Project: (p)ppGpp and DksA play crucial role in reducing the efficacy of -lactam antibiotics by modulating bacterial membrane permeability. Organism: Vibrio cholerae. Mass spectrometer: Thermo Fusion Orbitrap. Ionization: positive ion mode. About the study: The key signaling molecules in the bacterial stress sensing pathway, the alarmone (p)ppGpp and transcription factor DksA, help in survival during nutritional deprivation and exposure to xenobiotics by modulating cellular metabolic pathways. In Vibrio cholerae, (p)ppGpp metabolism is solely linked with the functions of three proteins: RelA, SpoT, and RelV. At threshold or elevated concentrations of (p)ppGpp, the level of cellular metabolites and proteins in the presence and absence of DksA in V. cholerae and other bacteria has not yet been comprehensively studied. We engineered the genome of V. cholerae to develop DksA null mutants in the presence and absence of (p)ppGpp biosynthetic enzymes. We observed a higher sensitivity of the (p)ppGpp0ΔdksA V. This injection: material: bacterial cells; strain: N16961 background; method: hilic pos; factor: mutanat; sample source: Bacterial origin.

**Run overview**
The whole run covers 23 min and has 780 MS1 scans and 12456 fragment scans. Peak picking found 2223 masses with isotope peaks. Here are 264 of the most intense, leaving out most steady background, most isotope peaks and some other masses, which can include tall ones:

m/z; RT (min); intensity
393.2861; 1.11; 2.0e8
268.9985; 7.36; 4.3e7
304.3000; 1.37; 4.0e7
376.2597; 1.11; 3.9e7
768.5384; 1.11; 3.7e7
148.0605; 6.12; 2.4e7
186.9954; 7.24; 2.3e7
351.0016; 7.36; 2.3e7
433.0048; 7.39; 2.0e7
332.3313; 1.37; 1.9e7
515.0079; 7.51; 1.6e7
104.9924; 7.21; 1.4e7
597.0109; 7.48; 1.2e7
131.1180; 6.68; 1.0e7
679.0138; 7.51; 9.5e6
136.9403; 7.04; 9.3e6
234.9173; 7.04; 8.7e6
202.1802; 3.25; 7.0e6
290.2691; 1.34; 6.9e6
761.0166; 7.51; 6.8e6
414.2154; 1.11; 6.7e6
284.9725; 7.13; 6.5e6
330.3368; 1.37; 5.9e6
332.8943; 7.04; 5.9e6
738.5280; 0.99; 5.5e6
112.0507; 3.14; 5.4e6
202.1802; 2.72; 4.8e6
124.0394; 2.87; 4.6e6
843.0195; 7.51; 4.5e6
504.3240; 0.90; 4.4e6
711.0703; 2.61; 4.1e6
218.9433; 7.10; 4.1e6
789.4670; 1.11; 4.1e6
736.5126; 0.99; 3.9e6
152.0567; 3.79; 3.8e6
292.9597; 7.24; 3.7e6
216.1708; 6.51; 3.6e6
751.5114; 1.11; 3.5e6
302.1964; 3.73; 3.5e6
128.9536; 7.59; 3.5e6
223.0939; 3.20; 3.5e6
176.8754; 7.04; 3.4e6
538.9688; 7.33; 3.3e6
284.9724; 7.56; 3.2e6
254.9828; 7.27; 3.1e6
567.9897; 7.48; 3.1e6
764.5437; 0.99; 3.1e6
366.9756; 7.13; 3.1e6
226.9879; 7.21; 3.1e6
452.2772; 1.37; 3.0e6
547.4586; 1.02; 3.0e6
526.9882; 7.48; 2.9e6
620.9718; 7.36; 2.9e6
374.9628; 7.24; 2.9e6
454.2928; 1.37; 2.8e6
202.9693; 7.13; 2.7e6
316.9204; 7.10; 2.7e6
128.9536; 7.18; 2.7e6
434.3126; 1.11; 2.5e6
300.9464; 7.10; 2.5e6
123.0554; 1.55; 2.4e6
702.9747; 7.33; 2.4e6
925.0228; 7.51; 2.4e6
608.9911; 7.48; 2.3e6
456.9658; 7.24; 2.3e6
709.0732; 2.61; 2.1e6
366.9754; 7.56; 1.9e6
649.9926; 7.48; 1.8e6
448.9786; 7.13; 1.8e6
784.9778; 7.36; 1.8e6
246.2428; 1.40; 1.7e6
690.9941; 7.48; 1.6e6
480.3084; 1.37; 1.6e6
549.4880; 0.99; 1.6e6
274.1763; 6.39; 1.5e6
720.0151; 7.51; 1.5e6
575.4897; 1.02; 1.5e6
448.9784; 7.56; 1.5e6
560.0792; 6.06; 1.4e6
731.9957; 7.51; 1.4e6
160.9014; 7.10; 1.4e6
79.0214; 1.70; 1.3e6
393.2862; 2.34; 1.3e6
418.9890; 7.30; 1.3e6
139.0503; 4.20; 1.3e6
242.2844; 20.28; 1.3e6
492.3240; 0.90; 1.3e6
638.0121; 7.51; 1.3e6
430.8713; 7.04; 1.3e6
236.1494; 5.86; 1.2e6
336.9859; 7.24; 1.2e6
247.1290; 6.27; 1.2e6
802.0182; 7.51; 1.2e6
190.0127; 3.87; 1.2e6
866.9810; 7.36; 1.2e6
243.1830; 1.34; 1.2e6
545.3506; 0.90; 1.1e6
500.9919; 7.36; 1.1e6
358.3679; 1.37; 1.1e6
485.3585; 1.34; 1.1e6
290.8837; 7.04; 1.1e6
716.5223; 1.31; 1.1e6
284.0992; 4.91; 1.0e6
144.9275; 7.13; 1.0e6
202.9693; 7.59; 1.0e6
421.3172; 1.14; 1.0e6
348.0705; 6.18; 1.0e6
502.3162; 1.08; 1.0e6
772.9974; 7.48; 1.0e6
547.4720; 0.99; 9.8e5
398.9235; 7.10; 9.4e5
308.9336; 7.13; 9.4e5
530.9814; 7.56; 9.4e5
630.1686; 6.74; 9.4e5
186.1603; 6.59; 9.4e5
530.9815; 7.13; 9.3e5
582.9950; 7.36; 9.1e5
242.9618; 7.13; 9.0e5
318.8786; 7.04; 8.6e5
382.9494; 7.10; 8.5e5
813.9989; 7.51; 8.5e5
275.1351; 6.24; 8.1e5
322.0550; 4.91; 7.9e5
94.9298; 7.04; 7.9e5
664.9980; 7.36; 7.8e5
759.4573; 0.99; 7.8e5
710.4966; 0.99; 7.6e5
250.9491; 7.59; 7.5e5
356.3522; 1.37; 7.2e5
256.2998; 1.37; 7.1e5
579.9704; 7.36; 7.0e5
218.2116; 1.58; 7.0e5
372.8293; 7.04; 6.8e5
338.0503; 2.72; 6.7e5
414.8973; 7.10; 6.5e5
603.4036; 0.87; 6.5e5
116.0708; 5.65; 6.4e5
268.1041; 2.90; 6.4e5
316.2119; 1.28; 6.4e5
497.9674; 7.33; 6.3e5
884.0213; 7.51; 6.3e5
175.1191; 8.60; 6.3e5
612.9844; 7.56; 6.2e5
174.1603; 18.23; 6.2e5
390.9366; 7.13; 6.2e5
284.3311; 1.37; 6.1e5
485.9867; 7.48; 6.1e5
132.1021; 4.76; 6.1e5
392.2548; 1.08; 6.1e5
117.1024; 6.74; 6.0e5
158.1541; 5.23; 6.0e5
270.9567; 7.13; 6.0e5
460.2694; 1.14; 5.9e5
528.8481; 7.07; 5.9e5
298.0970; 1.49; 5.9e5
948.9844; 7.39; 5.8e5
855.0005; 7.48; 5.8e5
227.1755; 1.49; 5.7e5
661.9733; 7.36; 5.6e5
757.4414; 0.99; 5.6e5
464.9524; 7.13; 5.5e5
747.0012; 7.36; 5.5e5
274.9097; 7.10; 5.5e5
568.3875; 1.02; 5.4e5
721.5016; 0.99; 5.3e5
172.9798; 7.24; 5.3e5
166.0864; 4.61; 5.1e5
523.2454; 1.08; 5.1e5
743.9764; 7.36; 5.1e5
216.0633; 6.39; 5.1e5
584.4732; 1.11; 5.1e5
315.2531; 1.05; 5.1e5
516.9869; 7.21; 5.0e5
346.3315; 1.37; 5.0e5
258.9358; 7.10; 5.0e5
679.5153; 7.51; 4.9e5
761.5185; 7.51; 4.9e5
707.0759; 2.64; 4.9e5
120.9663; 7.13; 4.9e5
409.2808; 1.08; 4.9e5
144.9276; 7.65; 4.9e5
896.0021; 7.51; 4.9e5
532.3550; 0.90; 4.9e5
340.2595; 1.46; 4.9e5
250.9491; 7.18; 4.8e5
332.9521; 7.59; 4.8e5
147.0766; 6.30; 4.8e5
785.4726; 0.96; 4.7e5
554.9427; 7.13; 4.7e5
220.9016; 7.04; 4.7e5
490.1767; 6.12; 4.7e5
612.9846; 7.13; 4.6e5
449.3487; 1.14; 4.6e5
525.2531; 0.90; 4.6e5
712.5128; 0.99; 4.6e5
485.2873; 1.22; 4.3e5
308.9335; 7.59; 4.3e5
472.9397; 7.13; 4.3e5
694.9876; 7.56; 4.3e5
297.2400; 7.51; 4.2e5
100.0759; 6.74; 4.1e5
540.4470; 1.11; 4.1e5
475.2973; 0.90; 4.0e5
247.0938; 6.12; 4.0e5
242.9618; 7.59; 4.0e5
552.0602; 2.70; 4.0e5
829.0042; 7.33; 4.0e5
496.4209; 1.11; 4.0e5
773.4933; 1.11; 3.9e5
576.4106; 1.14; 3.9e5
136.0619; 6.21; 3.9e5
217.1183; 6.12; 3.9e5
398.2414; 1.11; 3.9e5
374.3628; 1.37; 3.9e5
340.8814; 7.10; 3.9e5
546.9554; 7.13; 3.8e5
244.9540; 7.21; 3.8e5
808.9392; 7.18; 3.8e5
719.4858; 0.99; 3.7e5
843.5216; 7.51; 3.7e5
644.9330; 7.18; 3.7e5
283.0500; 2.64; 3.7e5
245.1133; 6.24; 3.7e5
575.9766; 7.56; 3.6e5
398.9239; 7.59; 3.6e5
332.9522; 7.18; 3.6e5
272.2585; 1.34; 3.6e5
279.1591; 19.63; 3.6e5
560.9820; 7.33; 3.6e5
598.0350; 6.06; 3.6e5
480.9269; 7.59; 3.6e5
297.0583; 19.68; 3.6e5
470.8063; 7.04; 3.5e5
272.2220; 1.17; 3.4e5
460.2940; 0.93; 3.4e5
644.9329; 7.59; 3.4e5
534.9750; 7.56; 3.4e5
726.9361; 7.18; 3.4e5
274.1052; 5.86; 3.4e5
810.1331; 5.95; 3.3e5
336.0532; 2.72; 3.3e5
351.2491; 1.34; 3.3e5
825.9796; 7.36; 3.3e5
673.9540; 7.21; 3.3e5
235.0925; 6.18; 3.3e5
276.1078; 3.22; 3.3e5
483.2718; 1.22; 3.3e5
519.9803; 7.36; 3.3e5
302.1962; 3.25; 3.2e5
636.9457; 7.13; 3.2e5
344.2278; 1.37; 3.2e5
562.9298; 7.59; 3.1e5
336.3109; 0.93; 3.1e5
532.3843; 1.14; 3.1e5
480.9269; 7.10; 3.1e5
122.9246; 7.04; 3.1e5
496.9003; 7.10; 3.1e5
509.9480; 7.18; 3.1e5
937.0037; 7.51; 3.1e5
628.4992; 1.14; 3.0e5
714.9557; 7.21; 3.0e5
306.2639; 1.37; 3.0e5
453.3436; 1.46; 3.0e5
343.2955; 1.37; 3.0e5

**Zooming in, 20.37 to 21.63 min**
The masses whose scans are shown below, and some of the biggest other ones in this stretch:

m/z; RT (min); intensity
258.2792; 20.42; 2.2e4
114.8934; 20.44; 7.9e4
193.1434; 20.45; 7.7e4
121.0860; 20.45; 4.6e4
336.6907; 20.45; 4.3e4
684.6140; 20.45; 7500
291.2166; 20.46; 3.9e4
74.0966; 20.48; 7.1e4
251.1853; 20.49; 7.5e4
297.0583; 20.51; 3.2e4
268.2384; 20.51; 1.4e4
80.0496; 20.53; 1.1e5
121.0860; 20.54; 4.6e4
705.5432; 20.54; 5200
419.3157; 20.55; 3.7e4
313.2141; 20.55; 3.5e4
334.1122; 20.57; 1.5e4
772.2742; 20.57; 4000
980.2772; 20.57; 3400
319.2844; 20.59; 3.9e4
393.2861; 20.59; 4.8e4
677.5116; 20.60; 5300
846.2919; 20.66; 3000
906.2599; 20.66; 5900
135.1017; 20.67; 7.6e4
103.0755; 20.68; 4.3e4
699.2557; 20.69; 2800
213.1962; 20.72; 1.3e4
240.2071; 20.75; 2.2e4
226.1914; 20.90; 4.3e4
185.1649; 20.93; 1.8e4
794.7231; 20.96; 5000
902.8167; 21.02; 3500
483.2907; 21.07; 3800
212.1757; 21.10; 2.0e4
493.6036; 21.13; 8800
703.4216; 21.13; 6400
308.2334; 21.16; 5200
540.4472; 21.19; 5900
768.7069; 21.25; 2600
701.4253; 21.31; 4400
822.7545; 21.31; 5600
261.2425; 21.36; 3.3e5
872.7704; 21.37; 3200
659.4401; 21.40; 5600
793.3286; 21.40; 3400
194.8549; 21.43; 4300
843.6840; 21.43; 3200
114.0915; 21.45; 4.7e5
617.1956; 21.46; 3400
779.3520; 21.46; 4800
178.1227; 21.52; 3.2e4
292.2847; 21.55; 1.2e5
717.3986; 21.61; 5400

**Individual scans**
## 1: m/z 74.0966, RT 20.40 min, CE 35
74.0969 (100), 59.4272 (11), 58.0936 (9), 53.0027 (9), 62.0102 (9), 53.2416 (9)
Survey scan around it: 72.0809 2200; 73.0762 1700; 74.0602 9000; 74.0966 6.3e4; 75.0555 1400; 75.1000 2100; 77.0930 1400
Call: Ion formula probably C4H12N+. A better scan would help confirm this.

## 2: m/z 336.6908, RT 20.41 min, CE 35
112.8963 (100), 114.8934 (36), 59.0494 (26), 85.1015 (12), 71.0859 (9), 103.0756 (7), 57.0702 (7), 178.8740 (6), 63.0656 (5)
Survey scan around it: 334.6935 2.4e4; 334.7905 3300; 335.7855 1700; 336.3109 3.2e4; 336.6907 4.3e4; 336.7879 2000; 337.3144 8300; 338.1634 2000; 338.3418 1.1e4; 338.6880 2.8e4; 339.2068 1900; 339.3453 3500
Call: Reads as inorganic or metal-containing ion. The spectrum may be mixed.

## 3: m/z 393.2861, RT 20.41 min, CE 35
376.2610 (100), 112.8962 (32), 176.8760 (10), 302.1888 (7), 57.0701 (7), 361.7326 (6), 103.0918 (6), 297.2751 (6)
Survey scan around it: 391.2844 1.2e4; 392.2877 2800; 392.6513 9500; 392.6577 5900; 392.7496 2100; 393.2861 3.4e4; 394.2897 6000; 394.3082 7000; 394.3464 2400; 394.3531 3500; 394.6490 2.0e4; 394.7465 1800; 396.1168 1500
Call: Ion formula probably C21H37N4O3+. A better scan would help confirm this.
Assigned peaks:
  376.2610 = C21H34N3O3+ loss of NH3
  57.0701 = C4H9+

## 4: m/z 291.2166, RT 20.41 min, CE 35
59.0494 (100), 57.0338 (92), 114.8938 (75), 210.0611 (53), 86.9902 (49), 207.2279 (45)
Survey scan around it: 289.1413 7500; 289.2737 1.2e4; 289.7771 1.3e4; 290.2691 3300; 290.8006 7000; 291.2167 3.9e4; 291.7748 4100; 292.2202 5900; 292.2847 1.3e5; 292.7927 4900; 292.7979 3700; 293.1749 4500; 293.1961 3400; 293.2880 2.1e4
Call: Ion formula probably C15H31O5+. Some main peaks are unassigned, so the spectrum may be mixed.

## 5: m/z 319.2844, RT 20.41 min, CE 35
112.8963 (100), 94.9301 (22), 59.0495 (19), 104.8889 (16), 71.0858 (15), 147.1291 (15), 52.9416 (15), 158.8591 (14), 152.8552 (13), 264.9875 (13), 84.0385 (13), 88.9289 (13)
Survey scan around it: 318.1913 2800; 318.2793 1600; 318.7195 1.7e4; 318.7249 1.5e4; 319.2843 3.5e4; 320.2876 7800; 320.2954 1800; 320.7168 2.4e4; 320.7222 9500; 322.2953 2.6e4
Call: Ion formula probably C18H39O4+. Another ion of the same compound would help confirm this. Some main peaks are unassigned, so the spectrum may be mixed.

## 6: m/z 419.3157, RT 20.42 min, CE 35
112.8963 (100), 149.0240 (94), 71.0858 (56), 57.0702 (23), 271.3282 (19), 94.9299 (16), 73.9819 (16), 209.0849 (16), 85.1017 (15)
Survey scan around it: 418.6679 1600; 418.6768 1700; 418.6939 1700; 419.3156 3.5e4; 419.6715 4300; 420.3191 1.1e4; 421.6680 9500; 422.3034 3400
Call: Likely formula C26H42O4 ([M+H]+, ion C26H43O4+). Class: Benzene and substituted derivatives.
Assigned peaks:
  149.0240 = C8H5O3+
  85.1017 = C6H13+
  71.0858 = C5H11+
  57.0702 = C4H9+

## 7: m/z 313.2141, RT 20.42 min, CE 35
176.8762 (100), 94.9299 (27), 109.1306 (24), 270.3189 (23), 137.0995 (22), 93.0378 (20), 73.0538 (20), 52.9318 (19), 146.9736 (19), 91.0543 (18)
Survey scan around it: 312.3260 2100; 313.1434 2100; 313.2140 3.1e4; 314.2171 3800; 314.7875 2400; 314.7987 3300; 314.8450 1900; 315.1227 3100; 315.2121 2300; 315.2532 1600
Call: Composition C16H34KO3+; not identified further. Another ion of the same compound would help confirm this. Some main peaks are unassigned, so the spectrum may be mixed.

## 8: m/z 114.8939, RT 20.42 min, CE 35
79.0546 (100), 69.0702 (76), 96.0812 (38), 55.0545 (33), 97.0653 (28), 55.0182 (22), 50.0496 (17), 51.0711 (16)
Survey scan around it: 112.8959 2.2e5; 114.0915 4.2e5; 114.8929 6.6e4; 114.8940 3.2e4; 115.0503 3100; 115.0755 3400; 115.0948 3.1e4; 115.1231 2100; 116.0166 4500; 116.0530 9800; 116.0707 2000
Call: Unknown. The spectrum may be mixed.

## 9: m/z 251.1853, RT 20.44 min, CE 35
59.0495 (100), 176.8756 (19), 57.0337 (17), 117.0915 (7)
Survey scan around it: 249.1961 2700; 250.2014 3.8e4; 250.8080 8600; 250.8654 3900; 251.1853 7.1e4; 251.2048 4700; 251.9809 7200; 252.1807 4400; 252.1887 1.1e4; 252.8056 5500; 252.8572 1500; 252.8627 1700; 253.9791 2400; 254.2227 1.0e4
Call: Tentatively Tetrapropylene glycol, CC(O)COC(C)COC(C)COC(C)CO (C12H26O5, [M+H]+). Class: Organooxygen compounds.
Candidates for C12H26O5 [M+H]+, with the chance of each:
  Tetrapropylene glycol, CC(O)COC(C)COC(C)COC(C)CO, p=0.53
  CC(O)COC(C)COCC(C)OCC(C)O, p=0.06
  1-[2-[2-(2-hydroxypropoxy)propoxy]propoxy]propan-2-ol, CC(O)COCC(C)OCC(C)OCC(C)O, p=0.05
  CC(O)COCC(C)OC(C)COCC(C)O, p=0.05
  3-[3-[3-(3-hydroxypropoxy)propoxy]propoxy]propan-1-ol, OCCCOCCCOCCCOCCCO, p=0.05
  not listed, p=0.26
Assigned peaks:
  117.0915 = C6H13O2+
  59.0495 = C3H7O+
  57.0337 = C3H5O+

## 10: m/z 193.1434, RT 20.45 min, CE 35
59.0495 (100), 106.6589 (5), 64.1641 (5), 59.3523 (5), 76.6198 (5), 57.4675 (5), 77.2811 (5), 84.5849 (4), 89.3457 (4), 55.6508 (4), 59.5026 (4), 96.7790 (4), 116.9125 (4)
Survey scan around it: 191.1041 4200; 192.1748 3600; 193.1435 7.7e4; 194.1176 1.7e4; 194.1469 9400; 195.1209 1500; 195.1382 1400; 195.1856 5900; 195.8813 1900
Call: Likely formula C9H20O4 ([M+H]+, ion C9H21O4+). Class: Organooxygen compounds. A better scan would help confirm this.
Candidates for C9H20O4 [M+H]+, with the chance of each:
  2-[2-(2-hydroxypropoxy)propoxy]propan-1-ol, CC(O)COC(C)COC(C)CO, p=0.17
  1-[2-(2-hydroxypropoxy)propoxy]propan-2-ol, CC(O)COCC(C)OCC(C)O, p=0.09
  3-[3-(3-hydroxypropoxy)propoxy]propan-1-ol, OCCCOCCCOCCCO, p=0.06
  not listed, p=0.68
Assigned peaks:
  59.0495 = C3H7O+

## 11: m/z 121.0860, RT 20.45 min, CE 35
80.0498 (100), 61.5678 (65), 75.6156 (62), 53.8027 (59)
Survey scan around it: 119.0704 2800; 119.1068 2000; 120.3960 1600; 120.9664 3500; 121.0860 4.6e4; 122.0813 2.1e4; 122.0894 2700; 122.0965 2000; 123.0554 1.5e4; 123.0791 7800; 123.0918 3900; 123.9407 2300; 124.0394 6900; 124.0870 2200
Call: Ion formula probably C5H13O3+. A better scan would help confirm this. Some main peaks are unassigned, so the spectrum may be mixed.

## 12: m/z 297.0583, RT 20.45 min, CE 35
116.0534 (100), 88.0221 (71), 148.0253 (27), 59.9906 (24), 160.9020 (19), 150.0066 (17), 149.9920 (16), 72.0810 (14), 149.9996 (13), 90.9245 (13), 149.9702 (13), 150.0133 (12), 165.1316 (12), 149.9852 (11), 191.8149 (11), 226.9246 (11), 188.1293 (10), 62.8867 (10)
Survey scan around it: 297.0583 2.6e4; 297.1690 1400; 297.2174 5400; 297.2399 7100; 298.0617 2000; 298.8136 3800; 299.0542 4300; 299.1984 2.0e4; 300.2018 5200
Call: Ion formula probably C9H17N2O5S2+.
Assigned peaks:
  150.0133 = C8H6OS+•
  116.0534 = C5H10NS+
  88.0221 = C3H6NS+
  72.0810 = C4H10N+
  59.9906 = CH2NS+

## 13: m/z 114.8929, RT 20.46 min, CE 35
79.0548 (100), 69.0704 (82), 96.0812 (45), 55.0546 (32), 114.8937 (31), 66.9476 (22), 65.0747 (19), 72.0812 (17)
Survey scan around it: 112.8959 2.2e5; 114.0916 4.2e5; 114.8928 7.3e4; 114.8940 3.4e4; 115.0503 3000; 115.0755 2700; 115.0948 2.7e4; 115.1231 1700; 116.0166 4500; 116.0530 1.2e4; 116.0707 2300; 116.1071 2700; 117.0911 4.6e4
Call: Not annotated.

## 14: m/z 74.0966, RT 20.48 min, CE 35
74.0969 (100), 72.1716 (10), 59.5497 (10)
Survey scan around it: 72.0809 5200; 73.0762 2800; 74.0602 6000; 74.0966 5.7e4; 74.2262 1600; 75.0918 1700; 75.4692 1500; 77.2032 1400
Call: Ion formula probably C4H12N+. A better scan would help confirm this.

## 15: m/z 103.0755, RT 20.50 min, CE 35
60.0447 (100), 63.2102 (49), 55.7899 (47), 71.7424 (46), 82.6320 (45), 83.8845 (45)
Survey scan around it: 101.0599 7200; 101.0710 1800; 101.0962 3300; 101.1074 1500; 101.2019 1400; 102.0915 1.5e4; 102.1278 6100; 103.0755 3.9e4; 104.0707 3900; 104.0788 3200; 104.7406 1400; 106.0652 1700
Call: Ion formula probably C5H11O2+. Some main peaks are unassigned, so the spectrum may be mixed.

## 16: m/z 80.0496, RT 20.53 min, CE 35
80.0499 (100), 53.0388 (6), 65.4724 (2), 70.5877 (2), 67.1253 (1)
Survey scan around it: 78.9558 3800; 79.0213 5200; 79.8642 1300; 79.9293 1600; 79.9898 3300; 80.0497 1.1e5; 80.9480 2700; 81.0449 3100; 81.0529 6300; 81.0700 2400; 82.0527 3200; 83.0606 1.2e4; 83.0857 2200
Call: Composition C5H6N+; not identified further. A better scan would help confirm this.
Assigned peaks:
  80.0499 = C5H6N+ (precursor)
  53.0388 = C4H5+ loss of HCN

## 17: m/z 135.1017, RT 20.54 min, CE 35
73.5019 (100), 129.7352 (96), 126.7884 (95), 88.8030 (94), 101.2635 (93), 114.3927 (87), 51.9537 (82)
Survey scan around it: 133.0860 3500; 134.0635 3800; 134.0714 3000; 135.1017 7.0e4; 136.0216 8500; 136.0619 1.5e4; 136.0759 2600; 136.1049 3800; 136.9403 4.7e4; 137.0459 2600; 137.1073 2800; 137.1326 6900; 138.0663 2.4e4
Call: Composition C6H15O3+; not identified further. A better scan would help confirm this. Some main peaks are unassigned, so the spectrum may be mixed.

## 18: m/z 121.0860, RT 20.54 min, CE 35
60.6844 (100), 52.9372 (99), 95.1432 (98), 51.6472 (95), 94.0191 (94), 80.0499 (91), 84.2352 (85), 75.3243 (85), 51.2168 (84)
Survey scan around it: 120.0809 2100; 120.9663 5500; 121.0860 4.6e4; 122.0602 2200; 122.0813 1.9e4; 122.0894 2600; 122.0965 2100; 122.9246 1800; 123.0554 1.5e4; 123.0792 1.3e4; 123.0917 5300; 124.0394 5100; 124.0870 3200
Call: Likely formula C5H12O3 ([M+H]+, ion C5H13O3+). Some main peaks are unassigned, so the spectrum may be mixed.

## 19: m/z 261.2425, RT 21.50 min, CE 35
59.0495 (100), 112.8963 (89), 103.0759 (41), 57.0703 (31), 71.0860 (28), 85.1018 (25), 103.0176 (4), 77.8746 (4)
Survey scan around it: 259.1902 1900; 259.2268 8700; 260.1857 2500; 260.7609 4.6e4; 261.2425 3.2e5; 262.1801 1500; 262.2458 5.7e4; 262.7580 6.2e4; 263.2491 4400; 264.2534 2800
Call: Likely formula C15H32O3 ([M+H]+, ion C15H33O3+). Class: Organooxygen compounds.
Candidates for C15H32O3 [M+H]+, with the chance of each:
  1-[2-(2-methoxyethoxy)ethoxy]decane, CCCCCCCCCCOCCOCCOC, p=0.45
  not listed, p=0.55
Assigned peaks:
  103.0759 = C5H11O2+
  85.1018 = C6H13+
  71.0860 = C5H11+
  59.0495 = C3H7O+
  57.0703 = C4H9+

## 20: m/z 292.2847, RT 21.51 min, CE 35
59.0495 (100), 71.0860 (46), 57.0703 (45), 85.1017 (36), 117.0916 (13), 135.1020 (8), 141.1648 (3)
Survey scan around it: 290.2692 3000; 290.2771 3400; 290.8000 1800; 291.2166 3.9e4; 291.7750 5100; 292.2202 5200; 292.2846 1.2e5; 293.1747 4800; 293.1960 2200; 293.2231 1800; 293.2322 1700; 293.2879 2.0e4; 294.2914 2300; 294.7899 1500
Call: Likely formula C16H34O3 ([M+NH4]+, ion C16H38NO3+).
Assigned peaks:
  135.1020 = C6H15O3+
  117.0916 = C6H13O2+
  85.1017 = C6H13+
  71.0860 = C5H11+
  59.0495 = C3H7O+
  57.0703 = C4H9+

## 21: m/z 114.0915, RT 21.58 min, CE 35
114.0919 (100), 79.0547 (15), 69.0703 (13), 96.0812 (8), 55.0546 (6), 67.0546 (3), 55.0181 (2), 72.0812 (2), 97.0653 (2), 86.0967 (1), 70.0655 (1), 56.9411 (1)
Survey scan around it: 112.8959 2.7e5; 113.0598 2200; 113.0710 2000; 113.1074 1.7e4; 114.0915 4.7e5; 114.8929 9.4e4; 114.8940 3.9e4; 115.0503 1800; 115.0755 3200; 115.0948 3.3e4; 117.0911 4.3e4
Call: Composition C6H12NO+; not identified further.
Assigned peaks:
  114.0919 = C6H12NO+ (precursor)
  97.0653 = C6H9O+ loss of NH3
  96.0812 = C6H10N+ loss of H2O
  86.0967 = C5H12N+ loss of CO
  79.0547 = C6H7+ loss of H2O + NH3
  72.0812 = C4H10N+ loss of C2H2O
  70.0655 = C4H8N+ loss of C2H4O
  69.0703 = C5H9+ loss of CH3NO
  67.0546 = C5H7+ loss of CH5NO
  55.0546 = C4H7+ loss of C2H5NO
  55.0181 = C3H3O+ loss of C3H9N

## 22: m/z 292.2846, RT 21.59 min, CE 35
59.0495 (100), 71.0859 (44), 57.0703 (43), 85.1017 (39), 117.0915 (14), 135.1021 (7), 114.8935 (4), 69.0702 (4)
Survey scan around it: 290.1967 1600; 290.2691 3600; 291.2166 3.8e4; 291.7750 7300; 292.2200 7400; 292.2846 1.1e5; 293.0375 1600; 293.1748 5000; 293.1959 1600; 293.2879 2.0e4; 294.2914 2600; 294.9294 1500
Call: Likely formula C16H34O3 ([M+NH4]+, ion C16H38NO3+).
Assigned peaks:
  135.1021 = C6H15O3+
  117.0915 = C6H13O2+
  85.1017 = C6H13+
  71.0859 = C5H11+
  59.0495 = C3H7O+
  57.0703 = C4H9+

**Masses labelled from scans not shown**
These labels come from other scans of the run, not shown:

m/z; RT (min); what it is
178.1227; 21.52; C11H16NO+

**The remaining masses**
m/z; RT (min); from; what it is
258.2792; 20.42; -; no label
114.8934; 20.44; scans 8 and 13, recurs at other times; no label (perhaps background, or a peak's tail)
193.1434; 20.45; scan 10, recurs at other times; probably C9H20O4 [M+H]+ (perhaps background, or a peak's tail)
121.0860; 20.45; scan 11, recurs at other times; tentatively C5H13O3+ (the spectrum may be mixed) (perhaps background, or a peak's tail)
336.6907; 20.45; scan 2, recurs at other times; probably an inorganic or metal-containing ion (perhaps background, or a peak's tail)
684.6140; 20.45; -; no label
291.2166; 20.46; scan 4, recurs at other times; tentatively C15H31O5+ (the spectrum may be mixed) (perhaps background, or a peak's tail)
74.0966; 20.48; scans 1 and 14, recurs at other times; tentatively C4H12N+ (perhaps background, or a peak's tail)
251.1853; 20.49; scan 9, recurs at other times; tentatively Tetrapropylene glycol, C12H26O5 [M+H]+, usually a lab contaminant (perhaps background, or a peak's tail)
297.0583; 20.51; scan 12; tentatively C9H17N2O5S2+
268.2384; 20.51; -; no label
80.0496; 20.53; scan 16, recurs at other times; probably C5H6N+ (perhaps background, or a peak's tail)
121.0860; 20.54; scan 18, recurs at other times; probably C5H12O3 [M+H]+ (the spectrum may be mixed) (perhaps background, or a peak's tail)
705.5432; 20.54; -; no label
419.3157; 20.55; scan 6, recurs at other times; probably C26H42O4 [M+H]+ (perhaps background, or a peak's tail)
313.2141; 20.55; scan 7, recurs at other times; probably C16H34KO3+ (the spectrum may be mixed) (perhaps background, or a peak's tail)
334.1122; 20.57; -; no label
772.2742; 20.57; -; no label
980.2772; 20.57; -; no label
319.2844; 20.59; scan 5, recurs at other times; tentatively C18H39O4+ (the spectrum may be mixed) (perhaps background, or a peak's tail)
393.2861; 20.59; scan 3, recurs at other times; tentatively C21H37N4O3+ (perhaps background, or a peak's tail)
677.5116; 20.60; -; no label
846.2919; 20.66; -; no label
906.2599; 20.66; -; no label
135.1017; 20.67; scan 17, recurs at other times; probably C6H15O3+ (the spectrum may be mixed) (perhaps background, or a peak's tail)
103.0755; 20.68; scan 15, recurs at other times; tentatively C5H11O2+ (the spectrum may be mixed) (perhaps background, or a peak's tail)
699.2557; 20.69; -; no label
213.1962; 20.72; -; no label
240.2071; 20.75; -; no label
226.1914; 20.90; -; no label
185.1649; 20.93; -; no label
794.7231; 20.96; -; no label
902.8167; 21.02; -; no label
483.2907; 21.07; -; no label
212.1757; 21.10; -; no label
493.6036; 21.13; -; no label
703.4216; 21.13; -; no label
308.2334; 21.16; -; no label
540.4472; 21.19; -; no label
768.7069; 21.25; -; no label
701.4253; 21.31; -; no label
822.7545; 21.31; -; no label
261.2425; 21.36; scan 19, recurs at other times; probably C15H32O3 [M+H]+ (perhaps background, or a peak's tail)
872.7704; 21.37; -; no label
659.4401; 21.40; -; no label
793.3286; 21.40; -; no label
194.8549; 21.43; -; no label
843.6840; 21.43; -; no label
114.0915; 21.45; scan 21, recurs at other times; C6H12NO+ (perhaps background, or a peak's tail)
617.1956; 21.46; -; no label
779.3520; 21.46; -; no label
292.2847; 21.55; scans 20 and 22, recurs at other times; probably C16H34O3 [M+NH4]+ (perhaps background, or a peak's tail)
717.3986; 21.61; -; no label